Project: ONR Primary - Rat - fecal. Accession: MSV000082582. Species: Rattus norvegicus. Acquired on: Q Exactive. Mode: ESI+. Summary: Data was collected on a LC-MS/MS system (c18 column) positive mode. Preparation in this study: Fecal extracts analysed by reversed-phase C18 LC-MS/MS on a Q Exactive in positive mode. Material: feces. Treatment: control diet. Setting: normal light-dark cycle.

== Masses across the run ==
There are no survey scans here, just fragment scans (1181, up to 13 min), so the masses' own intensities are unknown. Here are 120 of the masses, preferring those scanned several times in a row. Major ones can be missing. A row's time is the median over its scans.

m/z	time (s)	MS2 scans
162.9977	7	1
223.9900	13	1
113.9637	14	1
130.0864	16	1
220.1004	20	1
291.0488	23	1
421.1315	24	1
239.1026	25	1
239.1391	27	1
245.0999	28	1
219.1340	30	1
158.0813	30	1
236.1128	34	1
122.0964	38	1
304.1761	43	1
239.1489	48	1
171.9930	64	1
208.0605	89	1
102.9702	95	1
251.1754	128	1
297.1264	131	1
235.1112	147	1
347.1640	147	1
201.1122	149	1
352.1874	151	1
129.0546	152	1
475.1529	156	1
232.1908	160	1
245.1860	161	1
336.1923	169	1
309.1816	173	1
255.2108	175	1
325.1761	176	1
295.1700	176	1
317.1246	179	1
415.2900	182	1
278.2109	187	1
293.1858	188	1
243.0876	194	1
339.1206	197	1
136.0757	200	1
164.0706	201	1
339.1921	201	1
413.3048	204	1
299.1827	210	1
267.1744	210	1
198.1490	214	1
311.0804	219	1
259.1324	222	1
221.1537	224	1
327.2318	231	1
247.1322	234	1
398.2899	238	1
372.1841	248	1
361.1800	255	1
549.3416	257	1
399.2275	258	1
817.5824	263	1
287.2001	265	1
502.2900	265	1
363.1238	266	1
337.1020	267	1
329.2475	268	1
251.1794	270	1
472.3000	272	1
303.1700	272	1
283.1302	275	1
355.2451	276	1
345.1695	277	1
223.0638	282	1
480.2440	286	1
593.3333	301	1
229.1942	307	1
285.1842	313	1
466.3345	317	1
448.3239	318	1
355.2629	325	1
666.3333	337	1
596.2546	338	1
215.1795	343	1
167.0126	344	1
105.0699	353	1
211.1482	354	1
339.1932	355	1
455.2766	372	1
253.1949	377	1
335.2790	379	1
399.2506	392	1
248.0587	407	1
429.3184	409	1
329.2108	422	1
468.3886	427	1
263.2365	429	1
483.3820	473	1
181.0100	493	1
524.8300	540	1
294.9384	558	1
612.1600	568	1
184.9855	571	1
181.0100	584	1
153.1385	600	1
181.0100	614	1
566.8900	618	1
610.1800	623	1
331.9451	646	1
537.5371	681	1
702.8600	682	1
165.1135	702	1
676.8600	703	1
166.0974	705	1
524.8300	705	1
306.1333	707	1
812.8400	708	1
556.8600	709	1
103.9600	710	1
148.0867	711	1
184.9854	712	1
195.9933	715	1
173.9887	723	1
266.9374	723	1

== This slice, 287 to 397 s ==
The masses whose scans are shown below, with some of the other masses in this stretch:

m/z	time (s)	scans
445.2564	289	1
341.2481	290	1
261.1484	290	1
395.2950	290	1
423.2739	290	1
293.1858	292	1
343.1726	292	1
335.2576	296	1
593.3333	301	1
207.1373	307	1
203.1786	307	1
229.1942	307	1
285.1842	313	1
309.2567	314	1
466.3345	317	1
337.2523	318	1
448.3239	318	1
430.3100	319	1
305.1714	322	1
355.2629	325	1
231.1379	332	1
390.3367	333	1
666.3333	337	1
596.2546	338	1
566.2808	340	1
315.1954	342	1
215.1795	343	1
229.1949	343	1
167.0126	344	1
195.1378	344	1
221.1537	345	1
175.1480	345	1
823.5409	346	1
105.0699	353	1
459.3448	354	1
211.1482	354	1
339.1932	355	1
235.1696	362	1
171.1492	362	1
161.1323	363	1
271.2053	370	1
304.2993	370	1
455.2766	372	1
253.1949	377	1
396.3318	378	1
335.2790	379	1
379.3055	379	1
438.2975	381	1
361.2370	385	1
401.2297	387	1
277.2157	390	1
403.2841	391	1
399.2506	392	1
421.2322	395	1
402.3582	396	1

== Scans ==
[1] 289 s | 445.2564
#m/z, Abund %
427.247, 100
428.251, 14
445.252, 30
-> Ion C24H38NaO6+, likely [M+Na]+ of C24H38O6; structure open.
Peaks: 445.252 precursor; 427.247 C24H36NaO5+

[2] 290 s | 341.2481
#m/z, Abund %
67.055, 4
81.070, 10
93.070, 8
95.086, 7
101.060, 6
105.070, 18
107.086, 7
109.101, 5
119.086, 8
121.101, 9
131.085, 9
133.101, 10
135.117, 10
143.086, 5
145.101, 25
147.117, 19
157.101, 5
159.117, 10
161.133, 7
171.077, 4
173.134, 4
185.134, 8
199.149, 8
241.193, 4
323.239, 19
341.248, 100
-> Composition C23H33O2+; not identified further.
Peaks: 341.248 precursor; 323.239 C23H31O+; 199.149 C15H19+; 185.134 C14H17+; 173.134 C13H17+; 161.133 C12H17+; 159.117 C12H15+; 157.101 C12H13+; 147.117 C11H15+; 145.101 C11H13+; 143.086 C11H11+; 135.117 C10H15+; 133.101 C10H13+; 131.085 C10H11+; 121.101 C9H13+; 119.086 C9H11+; 109.101 C8H13+; 107.086 C8H11+; 105.070 C8H9+; 101.060 C5H9O2+; 95.086 C7H11+; 93.070 C7H9+; 81.070 C6H9+; 67.055 C5H7+

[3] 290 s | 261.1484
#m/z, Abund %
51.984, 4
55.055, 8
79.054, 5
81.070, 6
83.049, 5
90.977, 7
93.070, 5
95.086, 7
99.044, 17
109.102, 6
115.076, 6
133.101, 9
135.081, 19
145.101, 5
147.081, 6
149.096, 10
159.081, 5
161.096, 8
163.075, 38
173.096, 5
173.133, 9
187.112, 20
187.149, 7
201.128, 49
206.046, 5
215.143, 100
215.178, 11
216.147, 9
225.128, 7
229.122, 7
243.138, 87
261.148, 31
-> Composition C16H21O3+; not identified further.
Peaks: 261.148 precursor; 243.138 C16H19O2+; 229.122 C15H17O2+; 225.128 C16H17O+; 215.143 C15H19O+; 201.128 C14H17O+; 187.149 C14H19+; 187.112 C13H15O+; 173.133 C13H17+; 173.096 C12H13O+; 163.075 C10H11O2+; 161.096 C11H13O+; 159.081 C11H11O+; 149.096 C10H13O+; 147.081 C10H11O+; 145.101 C11H13+; 135.081 C9H11O+; 133.101 C10H13+; 115.076 C6H11O2+; 109.102 C8H13+; 99.044 C5H7O2+; 95.086 C7H11+; 93.070 C7H9+; 83.049 C5H7O+; 81.070 C6H9+; 79.054 C6H7+; 55.055 C4H7+

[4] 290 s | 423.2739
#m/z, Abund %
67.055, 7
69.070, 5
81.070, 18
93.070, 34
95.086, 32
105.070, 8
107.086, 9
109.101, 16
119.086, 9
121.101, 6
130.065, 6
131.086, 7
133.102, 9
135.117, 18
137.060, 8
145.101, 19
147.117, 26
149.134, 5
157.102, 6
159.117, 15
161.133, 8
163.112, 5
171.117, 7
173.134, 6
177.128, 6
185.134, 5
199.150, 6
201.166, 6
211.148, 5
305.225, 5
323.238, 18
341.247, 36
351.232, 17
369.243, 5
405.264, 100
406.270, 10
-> Comes out with scan 1, and the two masses fit one molecule, C24H38O6, as [M+Na]+ there and [M+H]+ here. That would make the ion C24H39O6+.
Peaks: 405.264 C24H37O5+; 369.243 C24H33O3+; 351.232 C24H31O2+; 341.247 C23H33O2+; 323.238 C23H31O+; 211.148 C16H19+; 185.134 C14H17+; 177.128 C12H17O+; 173.134 C13H17+; 171.117 C13H15+; 163.112 C11H15O+; 161.133 C12H17+; 159.117 C12H15+; 157.102 C12H13+; 147.117 C11H15+; 145.101 C11H13+; 137.060 C8H9O2+; 135.117 C10H15+; 133.102 C10H13+; 131.086 C10H11+; 121.101 C9H13+; 119.086 C9H11+; 109.101 C8H13+; 107.086 C8H11+; 105.070 C8H9+; 95.086 C7H11+; 93.070 C7H9+; 81.070 C6H9+; 69.070 C5H9+; 67.055 C5H7+

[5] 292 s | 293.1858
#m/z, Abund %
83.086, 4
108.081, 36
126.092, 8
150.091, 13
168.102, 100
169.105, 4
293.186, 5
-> Composition C16H25N2O3+; not identified further.
Peaks: 293.186 precursor; 168.102 C9H14NO2+; 150.091 C9H12NO+; 126.092 C7H12NO+; 108.081 C7H10N+; 83.086 C6H11+

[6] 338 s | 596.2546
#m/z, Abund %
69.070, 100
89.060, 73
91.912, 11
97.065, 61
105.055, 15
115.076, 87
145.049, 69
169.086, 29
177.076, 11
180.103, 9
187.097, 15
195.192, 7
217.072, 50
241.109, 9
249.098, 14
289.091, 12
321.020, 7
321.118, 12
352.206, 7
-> Tentative formulas, best first: C25H42NO15+, score 0.88. If right, neutral C25H38O15, [M+NH4]+. If C25H42NO15+: assigned ions: 321.118 C13H21O9+, 289.091 C12H17O8+, 249.098 C10H17O7+, 217.072 C9H13O6+, 187.097 C9H15O4+, 180.103 C10H14NO2+, 177.076 C7H13O5+, 169.086 C9H13O3+, 145.049 C6H9O4+, 115.076 C6H11O2+, 105.055 C4H9O3+, 97.065 C6H9O+, 89.060 C4H9O2+, 69.070 C5H9+. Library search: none.

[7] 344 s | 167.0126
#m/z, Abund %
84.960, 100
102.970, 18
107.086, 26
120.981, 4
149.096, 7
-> Likely inorganic or metal-containing ion. A better scan would help confirm this.

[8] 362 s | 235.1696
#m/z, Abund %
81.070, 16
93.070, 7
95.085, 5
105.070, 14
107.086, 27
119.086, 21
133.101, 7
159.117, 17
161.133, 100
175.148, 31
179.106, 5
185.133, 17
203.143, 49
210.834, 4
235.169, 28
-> Composition C15H23O2+; not identified further.
Peaks: 235.169 precursor; 203.143 C14H19O+; 185.133 C14H17+; 179.106 C11H15O2+; 175.148 C13H19+; 161.133 C12H17+; 159.117 C12H15+; 133.101 C10H13+; 119.086 C9H11+; 107.086 C8H11+; 105.070 C8H9+; 95.085 C7H11+; 93.070 C7H9+; 81.070 C6H9+

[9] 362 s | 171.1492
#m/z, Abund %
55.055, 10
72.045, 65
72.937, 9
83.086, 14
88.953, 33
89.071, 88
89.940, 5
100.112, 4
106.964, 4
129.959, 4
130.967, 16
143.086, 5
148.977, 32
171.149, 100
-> Composition C9H19N2O+; not identified further.
Peaks: 171.149 precursor; 100.112 C6H14N+; 89.071 C3H9N2O+; 83.086 C6H11+; 72.045 C3H6NO+; 55.055 C4H7+
Candidates for C9H18N2O [M+H]+, with the chance of each: 3-Cyclohexyl-1,1-dimethylurea, CN(C)C(=O)NC1CCCCC1 (0.37); not listed (0.63)

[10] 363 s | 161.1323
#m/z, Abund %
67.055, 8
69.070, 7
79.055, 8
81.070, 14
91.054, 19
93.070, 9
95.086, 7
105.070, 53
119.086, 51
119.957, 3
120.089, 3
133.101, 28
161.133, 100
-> Composition C12H17+; not identified further.
Peaks: 161.133 precursor; 133.101 C10H13+; 119.086 C9H11+; 105.070 C8H9+; 95.086 C7H11+; 93.070 C7H9+; 91.054 C7H7+; 81.070 C6H9+; 79.055 C6H7+; 69.070 C5H9+; 67.055 C5H7+

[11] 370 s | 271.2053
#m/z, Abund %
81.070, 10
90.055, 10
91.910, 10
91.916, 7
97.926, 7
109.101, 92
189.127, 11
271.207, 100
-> Composition C19H27O+; not identified further.
Peaks: 271.207 precursor; 189.127 C13H17O+; 109.101 C8H13+; 81.070 C6H9+

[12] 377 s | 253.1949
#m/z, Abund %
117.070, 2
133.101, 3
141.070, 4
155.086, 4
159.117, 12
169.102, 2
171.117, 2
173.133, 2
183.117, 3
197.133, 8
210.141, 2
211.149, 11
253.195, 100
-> Composition C19H25+; not identified further.
Peaks: 253.195 precursor; 211.149 C16H19+; 210.141 C16H18+•; 197.133 C15H17+; 183.117 C14H15+; 173.133 C13H17+; 171.117 C13H15+; 169.102 C13H13+; 159.117 C12H15+; 155.086 C12H11+; 141.070 C11H9+; 133.101 C10H13+; 117.070 C9H9+

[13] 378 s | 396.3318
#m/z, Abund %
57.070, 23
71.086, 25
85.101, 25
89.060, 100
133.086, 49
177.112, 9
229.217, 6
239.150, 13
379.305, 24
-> Tentatively 2-[2-[2-[2-(2-decoxyethoxy)ethoxy]ethoxy]ethoxy]ethanol, CCCCCCCCCCOCCOCCOCCOCCOCCO or a related isomer (C20H42O6, [M+NH4]+). Likely class: Organooxygen compounds.
Peaks: 379.305 C20H43O6+; 239.150 C10H23O6+; 177.112 C8H17O4+; 133.086 C6H13O3+; 89.060 C4H9O2+; 85.101 C6H13+; 71.086 C5H11+; 57.070 C4H9+

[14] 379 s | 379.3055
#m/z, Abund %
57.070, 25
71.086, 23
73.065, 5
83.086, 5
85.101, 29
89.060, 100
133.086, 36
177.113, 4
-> Comes out with scan 13, and the two masses fit one molecule, C20H42O6, as [M+NH4]+ there and [M+H]+ here. The ion is then C20H43O6+.
Peaks: 177.113 C8H17O4+; 133.086 C6H13O3+; 89.060 C4H9O2+; 85.101 C6H13+; 83.086 C6H11+; 73.065 C4H9O+; 71.086 C5H11+; 57.070 C4H9+

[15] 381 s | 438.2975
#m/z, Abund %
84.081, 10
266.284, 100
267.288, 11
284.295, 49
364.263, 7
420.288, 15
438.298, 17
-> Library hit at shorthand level: LPE O-16:1 | C21H44NO6P | [M+H]+.
Peaks: 438.298 precursor; 420.288 C21H43NO5P+; 284.295 C18H38NO+; 266.284 C18H36N+; 84.081 C5H10N+

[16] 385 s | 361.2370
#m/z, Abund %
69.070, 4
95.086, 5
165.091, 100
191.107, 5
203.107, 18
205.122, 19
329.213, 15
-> Ion C22H33O4+, likely [M+H]+ of C22H32O4; structure open.
Peaks: 329.213 C21H29O3+; 205.122 C13H17O2+; 203.107 C13H15O2+; 191.107 C12H15O2+; 165.091 C10H13O2+; 95.086 C7H11+; 69.070 C5H9+
Candidates for C22H32O4 [M+H]+, with the chance of each: COC(=O)CCC(C)=CCCC1(C)CCc2c(C)c(O)c(C)c(C)c2O1 (in silico) (0.19); not listed (0.81)

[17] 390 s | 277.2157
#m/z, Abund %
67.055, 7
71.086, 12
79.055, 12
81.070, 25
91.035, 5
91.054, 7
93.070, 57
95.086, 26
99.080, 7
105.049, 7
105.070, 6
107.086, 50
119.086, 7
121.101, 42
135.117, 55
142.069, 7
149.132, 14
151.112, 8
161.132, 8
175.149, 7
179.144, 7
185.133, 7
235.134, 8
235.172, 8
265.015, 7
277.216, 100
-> Composition C18H29O2+; not identified further.
Peaks: 277.216 precursor; 179.144 C12H19O+; 175.149 C13H19+; 161.132 C12H17+; 151.112 C10H15O+; 149.132 C11H17+; 135.117 C10H15+; 121.101 C9H13+; 119.086 C9H11+; 107.086 C8H11+; 105.070 C8H9+; 99.080 C6H11O+; 95.086 C7H11+; 93.070 C7H9+; 91.054 C7H7+; 81.070 C6H9+; 79.055 C6H7+; 71.086 C5H11+; 67.055 C5H7+

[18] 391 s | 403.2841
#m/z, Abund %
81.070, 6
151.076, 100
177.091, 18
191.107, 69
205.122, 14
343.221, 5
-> Composition C25H39O4+; not identified further.
Peaks: 205.122 C13H17O2+; 191.107 C12H15O2+; 177.091 C11H13O2+; 151.076 C9H11O2+; 81.070 C6H9+

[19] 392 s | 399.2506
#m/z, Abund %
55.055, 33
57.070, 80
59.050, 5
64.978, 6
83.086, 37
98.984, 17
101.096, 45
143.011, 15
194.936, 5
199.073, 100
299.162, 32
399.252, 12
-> Composition C18H40O7P+; not identified further.
Peaks: 399.252 precursor; 299.162 C12H28O6P+; 199.073 C6H16O5P+; 143.011 C2H8O5P+; 101.096 C6H13O+; 98.984 H4O4P+; 83.086 C6H11+; 59.050 C3H7O+; 57.070 C4H9+; 55.055 C4H7+

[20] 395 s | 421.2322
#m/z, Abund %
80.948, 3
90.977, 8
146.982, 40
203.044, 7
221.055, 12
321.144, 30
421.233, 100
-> Ion C18H39NaO7P+, likely [M+Na]+ of C18H39O7P; structure open.
Peaks: 421.233 precursor; 321.144 C12H27NaO6P+; 221.055 C6H15NaO5P+; 203.044 C6H13NaO4P+; 146.982 C2H5NaO4P+
Candidates for C18H39O7P [M+Na]+, with the chance of each: Tri(butoxyethyl)phosphate, CCCCOCCOP(=O)(OCCOCCCC)OCCOCCCC (0.17); not listed (0.83)

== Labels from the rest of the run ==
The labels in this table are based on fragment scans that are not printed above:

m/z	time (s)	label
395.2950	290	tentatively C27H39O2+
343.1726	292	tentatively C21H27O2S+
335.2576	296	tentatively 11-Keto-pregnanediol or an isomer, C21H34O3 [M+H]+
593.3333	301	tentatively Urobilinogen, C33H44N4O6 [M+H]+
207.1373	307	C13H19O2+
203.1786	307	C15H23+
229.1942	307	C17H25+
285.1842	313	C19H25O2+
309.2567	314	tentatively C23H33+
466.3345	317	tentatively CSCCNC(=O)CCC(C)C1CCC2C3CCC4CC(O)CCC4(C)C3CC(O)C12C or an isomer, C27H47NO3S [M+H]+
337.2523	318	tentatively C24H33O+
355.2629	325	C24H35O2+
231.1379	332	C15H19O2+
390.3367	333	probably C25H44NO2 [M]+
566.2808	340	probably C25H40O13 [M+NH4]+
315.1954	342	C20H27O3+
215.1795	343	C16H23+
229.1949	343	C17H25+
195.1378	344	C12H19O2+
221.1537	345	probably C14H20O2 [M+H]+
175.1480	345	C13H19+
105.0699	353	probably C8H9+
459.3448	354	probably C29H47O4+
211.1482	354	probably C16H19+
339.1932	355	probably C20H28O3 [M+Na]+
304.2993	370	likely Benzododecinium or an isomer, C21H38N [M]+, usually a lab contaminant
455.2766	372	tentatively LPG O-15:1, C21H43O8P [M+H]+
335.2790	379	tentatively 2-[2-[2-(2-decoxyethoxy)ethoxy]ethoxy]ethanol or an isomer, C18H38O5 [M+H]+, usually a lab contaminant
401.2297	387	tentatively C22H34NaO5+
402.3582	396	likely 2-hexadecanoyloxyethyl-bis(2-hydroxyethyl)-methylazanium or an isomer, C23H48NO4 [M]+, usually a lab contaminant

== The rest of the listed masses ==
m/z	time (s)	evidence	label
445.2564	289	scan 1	probably C24H38O6 [M+Na]+
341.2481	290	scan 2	C23H33O2+
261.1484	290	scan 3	C16H21O3+
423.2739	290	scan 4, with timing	probably [M+H]+ of the molecule that gives 445.2564 (C24H38O6)
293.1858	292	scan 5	C16H25N2O3+
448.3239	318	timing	probably [M+H-H2O]+ of the molecule that gives 466.3345 (C27H47NO3S)
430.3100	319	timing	probably [M+H-2H2O]+ of the molecule that gives 466.3345 (C27H47NO3S)
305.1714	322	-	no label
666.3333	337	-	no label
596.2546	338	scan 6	no label
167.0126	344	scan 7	probably an inorganic or metal-containing ion
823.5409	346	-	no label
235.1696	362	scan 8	C15H23O2+
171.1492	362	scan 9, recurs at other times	C9H19N2O+ (perhaps background, or a peak's tail)
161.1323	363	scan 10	C12H17+
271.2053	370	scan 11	C19H27O+
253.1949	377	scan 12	C19H25+
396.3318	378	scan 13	tentatively 2-[2-[2-[2-(2-decoxyethoxy)ethoxy]ethoxy]ethoxy]ethanol or an isomer, C20H42O6 [M+NH4]+, usually a lab contaminant
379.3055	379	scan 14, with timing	probably [M+H]+ of the molecule that gives 396.3318 (C20H42O6), usually a lab contaminant
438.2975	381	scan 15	putatively LPE O-16:1, C21H44NO6P [M+H]+
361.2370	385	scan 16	probably C22H32O4 [M+H]+
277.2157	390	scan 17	C18H29O2+
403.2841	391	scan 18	C25H39O4+
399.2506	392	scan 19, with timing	probably [M+H]+ of the molecule that gives 421.2322 (C18H39O7P)
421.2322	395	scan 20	probably C18H39O7P [M+Na]+

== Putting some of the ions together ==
- At 289 s, 2 masses probably come from one molecule, C24H38O6: 445.2564 [M+Na]+ and 423.2739 [M+H]+.
- At 317 s, 3 masses probably come from one molecule, tentatively CSCCNC(=O)CCC(C)C1CCC2C3CCC4CC(O)CCC4(C)C3CC(O)C12C or an isomer (C27H47NO3S): 466.3345 [M+H]+, 448.3239 [M+H-H2O]+ and 430.3100 [M+H-2H2O]+.
- At 378 s, 2 masses probably come from one molecule, tentatively 2-[2-[2-[2-(2-decoxyethoxy)ethoxy]ethoxy]ethoxy]ethanol or an isomer (C20H42O6), usually a lab contaminant: 396.3318 [M+NH4]+ and 379.3055 [M+H]+.
- At 395 s, 2 masses probably come from one molecule, C18H39O7P: 421.2322 [M+Na]+ and 399.2506 [M+H]+.